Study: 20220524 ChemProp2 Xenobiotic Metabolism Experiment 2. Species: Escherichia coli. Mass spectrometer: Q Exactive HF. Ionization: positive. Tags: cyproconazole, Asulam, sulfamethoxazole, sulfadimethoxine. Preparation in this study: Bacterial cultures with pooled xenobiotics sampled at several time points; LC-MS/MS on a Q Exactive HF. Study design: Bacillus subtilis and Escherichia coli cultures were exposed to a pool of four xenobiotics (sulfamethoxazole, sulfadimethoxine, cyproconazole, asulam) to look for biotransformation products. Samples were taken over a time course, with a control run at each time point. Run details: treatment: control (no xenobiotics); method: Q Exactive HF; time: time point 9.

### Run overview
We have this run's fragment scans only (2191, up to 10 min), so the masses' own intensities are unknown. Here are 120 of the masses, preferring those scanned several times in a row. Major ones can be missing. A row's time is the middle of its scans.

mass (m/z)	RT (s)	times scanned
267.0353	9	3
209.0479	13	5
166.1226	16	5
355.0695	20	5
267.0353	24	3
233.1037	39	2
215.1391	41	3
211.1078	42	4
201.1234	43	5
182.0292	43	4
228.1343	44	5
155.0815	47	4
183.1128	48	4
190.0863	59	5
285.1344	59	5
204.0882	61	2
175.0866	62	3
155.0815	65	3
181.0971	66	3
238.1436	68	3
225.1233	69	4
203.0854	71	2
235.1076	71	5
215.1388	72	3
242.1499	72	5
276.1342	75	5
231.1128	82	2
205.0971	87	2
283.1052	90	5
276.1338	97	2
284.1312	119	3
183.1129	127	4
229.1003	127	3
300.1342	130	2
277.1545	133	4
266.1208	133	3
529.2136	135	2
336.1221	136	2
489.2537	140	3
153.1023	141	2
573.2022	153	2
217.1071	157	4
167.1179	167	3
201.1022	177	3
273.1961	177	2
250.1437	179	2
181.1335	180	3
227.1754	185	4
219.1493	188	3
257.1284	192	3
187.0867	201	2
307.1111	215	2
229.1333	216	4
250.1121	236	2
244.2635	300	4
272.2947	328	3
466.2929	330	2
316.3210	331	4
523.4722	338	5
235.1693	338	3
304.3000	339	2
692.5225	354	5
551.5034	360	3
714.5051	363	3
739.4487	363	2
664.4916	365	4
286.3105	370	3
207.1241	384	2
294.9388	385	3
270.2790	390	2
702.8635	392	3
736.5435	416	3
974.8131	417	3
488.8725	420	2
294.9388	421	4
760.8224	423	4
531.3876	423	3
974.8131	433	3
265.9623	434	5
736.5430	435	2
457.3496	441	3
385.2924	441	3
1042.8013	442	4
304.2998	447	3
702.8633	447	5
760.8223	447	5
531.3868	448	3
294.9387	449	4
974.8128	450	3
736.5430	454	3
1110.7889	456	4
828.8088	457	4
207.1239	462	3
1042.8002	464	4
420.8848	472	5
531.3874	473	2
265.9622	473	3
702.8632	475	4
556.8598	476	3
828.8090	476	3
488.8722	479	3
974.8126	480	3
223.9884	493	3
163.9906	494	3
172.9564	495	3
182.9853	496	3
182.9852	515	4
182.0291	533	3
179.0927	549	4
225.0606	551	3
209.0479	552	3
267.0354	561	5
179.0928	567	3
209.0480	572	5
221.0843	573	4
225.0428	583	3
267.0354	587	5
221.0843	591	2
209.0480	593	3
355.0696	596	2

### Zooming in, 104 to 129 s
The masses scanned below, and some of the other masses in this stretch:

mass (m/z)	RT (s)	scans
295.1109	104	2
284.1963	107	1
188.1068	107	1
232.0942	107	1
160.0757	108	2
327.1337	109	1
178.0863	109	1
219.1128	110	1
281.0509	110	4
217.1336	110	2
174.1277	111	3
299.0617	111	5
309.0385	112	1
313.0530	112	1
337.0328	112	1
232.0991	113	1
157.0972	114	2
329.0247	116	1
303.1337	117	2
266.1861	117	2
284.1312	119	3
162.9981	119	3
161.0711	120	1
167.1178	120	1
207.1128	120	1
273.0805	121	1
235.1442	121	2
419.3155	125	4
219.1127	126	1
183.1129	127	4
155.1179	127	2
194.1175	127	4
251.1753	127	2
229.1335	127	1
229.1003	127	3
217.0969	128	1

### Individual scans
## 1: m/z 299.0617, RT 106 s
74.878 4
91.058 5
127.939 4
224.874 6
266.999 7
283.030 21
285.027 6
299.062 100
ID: Likely metal adduct ion. Estimated probability 0.52.

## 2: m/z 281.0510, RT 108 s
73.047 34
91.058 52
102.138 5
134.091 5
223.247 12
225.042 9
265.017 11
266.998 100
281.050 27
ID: Likely siloxane background ion. Estimated probability 0.95.

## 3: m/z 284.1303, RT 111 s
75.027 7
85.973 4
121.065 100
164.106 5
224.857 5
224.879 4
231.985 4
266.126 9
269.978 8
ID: Tentative composition C14H22NO3S+. A better scan would help confirm this. Estimated probability 0.84.
Assigned peaks:
- 75.027: C3H7S+
- 121.065: C8H9O+
- 164.106: C10H14NO+

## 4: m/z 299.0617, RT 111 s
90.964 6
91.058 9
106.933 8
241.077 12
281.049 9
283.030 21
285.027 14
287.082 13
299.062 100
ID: Tentative composition C12H16N2O3PS+.

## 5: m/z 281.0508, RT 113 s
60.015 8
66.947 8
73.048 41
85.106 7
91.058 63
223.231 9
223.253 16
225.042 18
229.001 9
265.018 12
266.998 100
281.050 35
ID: Likely siloxane background ion. Estimated probability 0.95.

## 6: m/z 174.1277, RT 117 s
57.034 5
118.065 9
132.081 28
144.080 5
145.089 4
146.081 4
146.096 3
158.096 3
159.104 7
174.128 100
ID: [M+H]+ of C12H15N, probably 2,2,4-Trimethyl-1,2-dihydroquinoline, CC1=CC(C)(C)Nc2ccccc21. Estimated probability 0.76.
Assigned peaks:
- 118.065: C8H8N+ loss of C4H8
- 132.081: C9H10N+ loss of C3H6
- 144.080: C10H10N+ loss of C2H6
- 145.089: C10H11N+•
- 158.096: C11H12N+ loss of CH4
- 159.104: C11H13N+•
- 174.128: C12H16N+ (precursor)
Candidates for C12H15N [M+H]+, with the chance of each:
- 2,2,4-Trimethyl-1,2-dihydroquinoline, CC1=CC(C)(C)Nc2ccccc21 (76%)
- something else (24%)

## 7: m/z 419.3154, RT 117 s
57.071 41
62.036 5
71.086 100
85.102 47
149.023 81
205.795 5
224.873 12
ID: Ion C26H43O4+, likely [M+H]+ of C26H42O4; structure open. Estimated probability 0.97. Likely class: Benzene and substituted derivatives.
Assigned peaks:
- 57.071: C4H9+
- 71.086: C5H11+
- 85.102: C6H13+
- 149.023: C8H5O3+

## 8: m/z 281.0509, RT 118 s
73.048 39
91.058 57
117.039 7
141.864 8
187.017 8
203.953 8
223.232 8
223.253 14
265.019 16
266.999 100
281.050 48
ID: Likely siloxane background ion. Estimated probability 0.95.

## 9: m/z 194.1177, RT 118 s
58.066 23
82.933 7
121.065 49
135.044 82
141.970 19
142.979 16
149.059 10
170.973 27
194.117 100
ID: Composition C11H16NO2+; not identified further. A better scan would help confirm this. Estimated probability 0.97.
Assigned peaks:
- 58.066: C3H8N+
- 121.065: C8H9O+ loss of C3H7NO
- 135.044: C8H7O2+ loss of C3H9N
- 149.059: C9H9O2+ loss of C2H7N
- 194.117: C11H16NO2+ (precursor)

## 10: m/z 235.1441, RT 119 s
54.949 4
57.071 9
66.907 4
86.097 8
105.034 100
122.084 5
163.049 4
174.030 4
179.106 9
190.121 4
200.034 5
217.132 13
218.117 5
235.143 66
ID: Ion C13H19N2O2+, likely [M+H]+ of C13H18N2O2; structure open. Estimated probability 0.72.
Assigned peaks:
- 57.071: C4H9+
- 86.097: C5H12N+
- 105.034: C7H5O+
- 179.106: C11H15O2+ loss of C2H4N2
- 218.117: C13H16NO2+ loss of NH3
- 235.143: C13H19N2O2+ (precursor)

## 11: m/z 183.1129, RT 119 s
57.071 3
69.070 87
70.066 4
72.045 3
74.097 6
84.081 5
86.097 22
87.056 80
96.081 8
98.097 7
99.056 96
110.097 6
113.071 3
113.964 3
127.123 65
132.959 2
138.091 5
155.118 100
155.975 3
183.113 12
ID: Tentative composition C9H15N2O2+. Estimated probability 0.76.
Assigned peaks:
- 69.070: C5H9+
- 70.066: C4H8N+
- 74.097: C4H12N+
- 84.081: C5H10N+ loss of C4H5NO2
- 86.097: C5H12N+ loss of C4H3NO2
- 87.056: C3H7N2O+ loss of C6H8O
- 96.081: C6H10N+ loss of C3H5NO2
- 98.097: C6H12N+ loss of C3H3NO2
- 99.056: C4H7N2O+ loss of C5H8O
- 110.097: C7H12N+ loss of C2H3NO2
- 127.123: C7H15N2+ loss of C2O2
- 138.091: C8H12NO+ loss of CH3NO
- 155.118: C8H15N2O+ loss of CO
- 183.113: C9H15N2O2+ (precursor)
Candidates for C9H14N2O2 [M+H]+, with the chance of each:
- Cyclo-(dehydroAla-Ile), C=C1NC(=O)C(C(C)CC)NC1=O (8%)
- Cyclo(dehydroala-Leu), C=C1NC(=O)C(CC(C)C)NC1=O (5%)
- something else (87%)

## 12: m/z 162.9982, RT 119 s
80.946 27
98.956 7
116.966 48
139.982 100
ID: Likely inorganic or metal-containing ion. Estimated probability 0.80.

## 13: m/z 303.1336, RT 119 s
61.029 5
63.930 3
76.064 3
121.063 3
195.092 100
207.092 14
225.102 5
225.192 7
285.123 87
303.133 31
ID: [M+H]+ of C16H18N2O4; best candidate, uncertain: Aspergillspin B, OCC(O)C(O)CC(O)c1nccc2c1[nH]c1ccccc12. Estimated probability 0.54.
Assigned peaks:
- 61.029: C2H5O2+
- 195.092: C13H11N2+
- 207.092: C14H11N2+
- 225.102: C14H13N2O+ loss of C2H6O3
- 285.123: C16H17N2O3+ loss of H2O
- 303.133: C16H19N2O4+ (precursor)
Candidates for C16H18N2O4 [M+H]+, with the chance of each:
- Aspergillspin B, OCC(O)C(O)CC(O)c1nccc2c1[nH]c1ccccc12 (54%)
- something else (46%)

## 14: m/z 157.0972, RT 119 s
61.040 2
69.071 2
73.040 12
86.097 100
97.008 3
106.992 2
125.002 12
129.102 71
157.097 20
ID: Ion C7H13N2O2+, likely [M+H]+ of C7H12N2O2; structure open. Estimated probability 0.73.
Assigned peaks:
- 73.040: C2H5N2O+ loss of C5H8O
- 86.097: C5H12N+ loss of C2HNO2
- 129.102: C6H13N2O+ loss of CO
- 157.097: C7H13N2O2+ (precursor)
Candidates, with the chance of each:
- 5-isobutylhydantoin, CC(C)CC1NC(=O)NC1=O as [M+H]+ (14%)
- 5-butan-2-ylimidazolidine-2,4-dione, CCC(C)C1NC(=O)NC1=O as [M+H]+ (5%)
- CC(C)CC(NC(N)=O)C(=O)O as [M+H-H2O]+ (4%)
- something else (77%)

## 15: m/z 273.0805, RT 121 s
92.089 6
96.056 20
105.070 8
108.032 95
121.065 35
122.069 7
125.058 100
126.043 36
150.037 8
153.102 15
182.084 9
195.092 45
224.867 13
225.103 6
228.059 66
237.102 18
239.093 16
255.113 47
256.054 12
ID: Level 4: C13H12N4OS | [M+H]+.
Assigned peaks:
- 96.056: C4H6N3+
- 105.070: C8H9+
- 108.032: C5H4N2O+•
- 121.065: C8H9O+
- 125.058: C5H7N3O+•
- 150.037: C8H8NS+
- 195.092: C13H11N2+ loss of H2N2OS
- 228.059: C12H10N3S+ loss of CH3NO
- 239.093: C13H11N4O+ loss of H2S
- 256.054: C13H10N3OS+ loss of NH3

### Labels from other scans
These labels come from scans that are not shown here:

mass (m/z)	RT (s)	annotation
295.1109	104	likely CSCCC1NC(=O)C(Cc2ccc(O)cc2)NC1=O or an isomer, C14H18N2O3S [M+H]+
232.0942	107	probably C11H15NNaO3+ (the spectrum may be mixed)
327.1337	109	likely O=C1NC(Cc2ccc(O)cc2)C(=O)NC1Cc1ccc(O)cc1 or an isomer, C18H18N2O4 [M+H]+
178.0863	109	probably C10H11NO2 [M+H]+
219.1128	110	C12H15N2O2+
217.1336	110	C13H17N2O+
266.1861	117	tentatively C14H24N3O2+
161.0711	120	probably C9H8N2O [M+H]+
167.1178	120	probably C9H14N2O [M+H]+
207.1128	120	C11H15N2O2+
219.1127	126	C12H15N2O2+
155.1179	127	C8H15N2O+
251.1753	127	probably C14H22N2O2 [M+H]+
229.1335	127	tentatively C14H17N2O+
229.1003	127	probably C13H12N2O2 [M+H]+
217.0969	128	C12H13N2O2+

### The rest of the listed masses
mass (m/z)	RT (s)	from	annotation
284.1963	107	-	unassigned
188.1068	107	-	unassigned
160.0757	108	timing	probably [M+H-H2O]+ of the molecule that gives 178.0863 (C10H11NO2)
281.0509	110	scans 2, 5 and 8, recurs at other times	probably a siloxane background ion (perhaps background, or a peak's tail)
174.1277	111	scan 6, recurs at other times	likely 2,2,4-Trimethyl-1,2-dihydroquinoline, C12H15N [M+H]+, usually a lab contaminant (perhaps background, or a peak's tail)
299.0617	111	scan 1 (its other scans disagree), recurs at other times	probably a metal adduct ion (perhaps background, or a peak's tail)
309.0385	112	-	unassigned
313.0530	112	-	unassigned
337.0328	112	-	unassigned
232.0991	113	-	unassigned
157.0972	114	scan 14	probably C7H12N2O2 [M+H]+
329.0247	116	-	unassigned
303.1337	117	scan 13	tentatively Aspergillspin B, C16H18N2O4 [M+H]+
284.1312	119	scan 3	tentatively C14H22NO3S+
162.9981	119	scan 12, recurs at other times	probably an inorganic or metal-containing ion (perhaps background, or a peak's tail)
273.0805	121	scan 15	probably C13H12N4OS [M+H]+
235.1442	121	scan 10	probably C13H18N2O2 [M+H]+
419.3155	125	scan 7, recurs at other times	probably C26H42O4 [M+H]+ (perhaps background, or a peak's tail)
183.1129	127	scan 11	tentatively C9H15N2O2+
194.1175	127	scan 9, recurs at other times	probably C11H16NO2+ (perhaps background, or a peak's tail)

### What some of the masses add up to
- At 109 s, 2 masses probably come from one molecule, C10H11NO2: 178.0863 [M+H]+ and 160.0757 [M+H-H2O]+.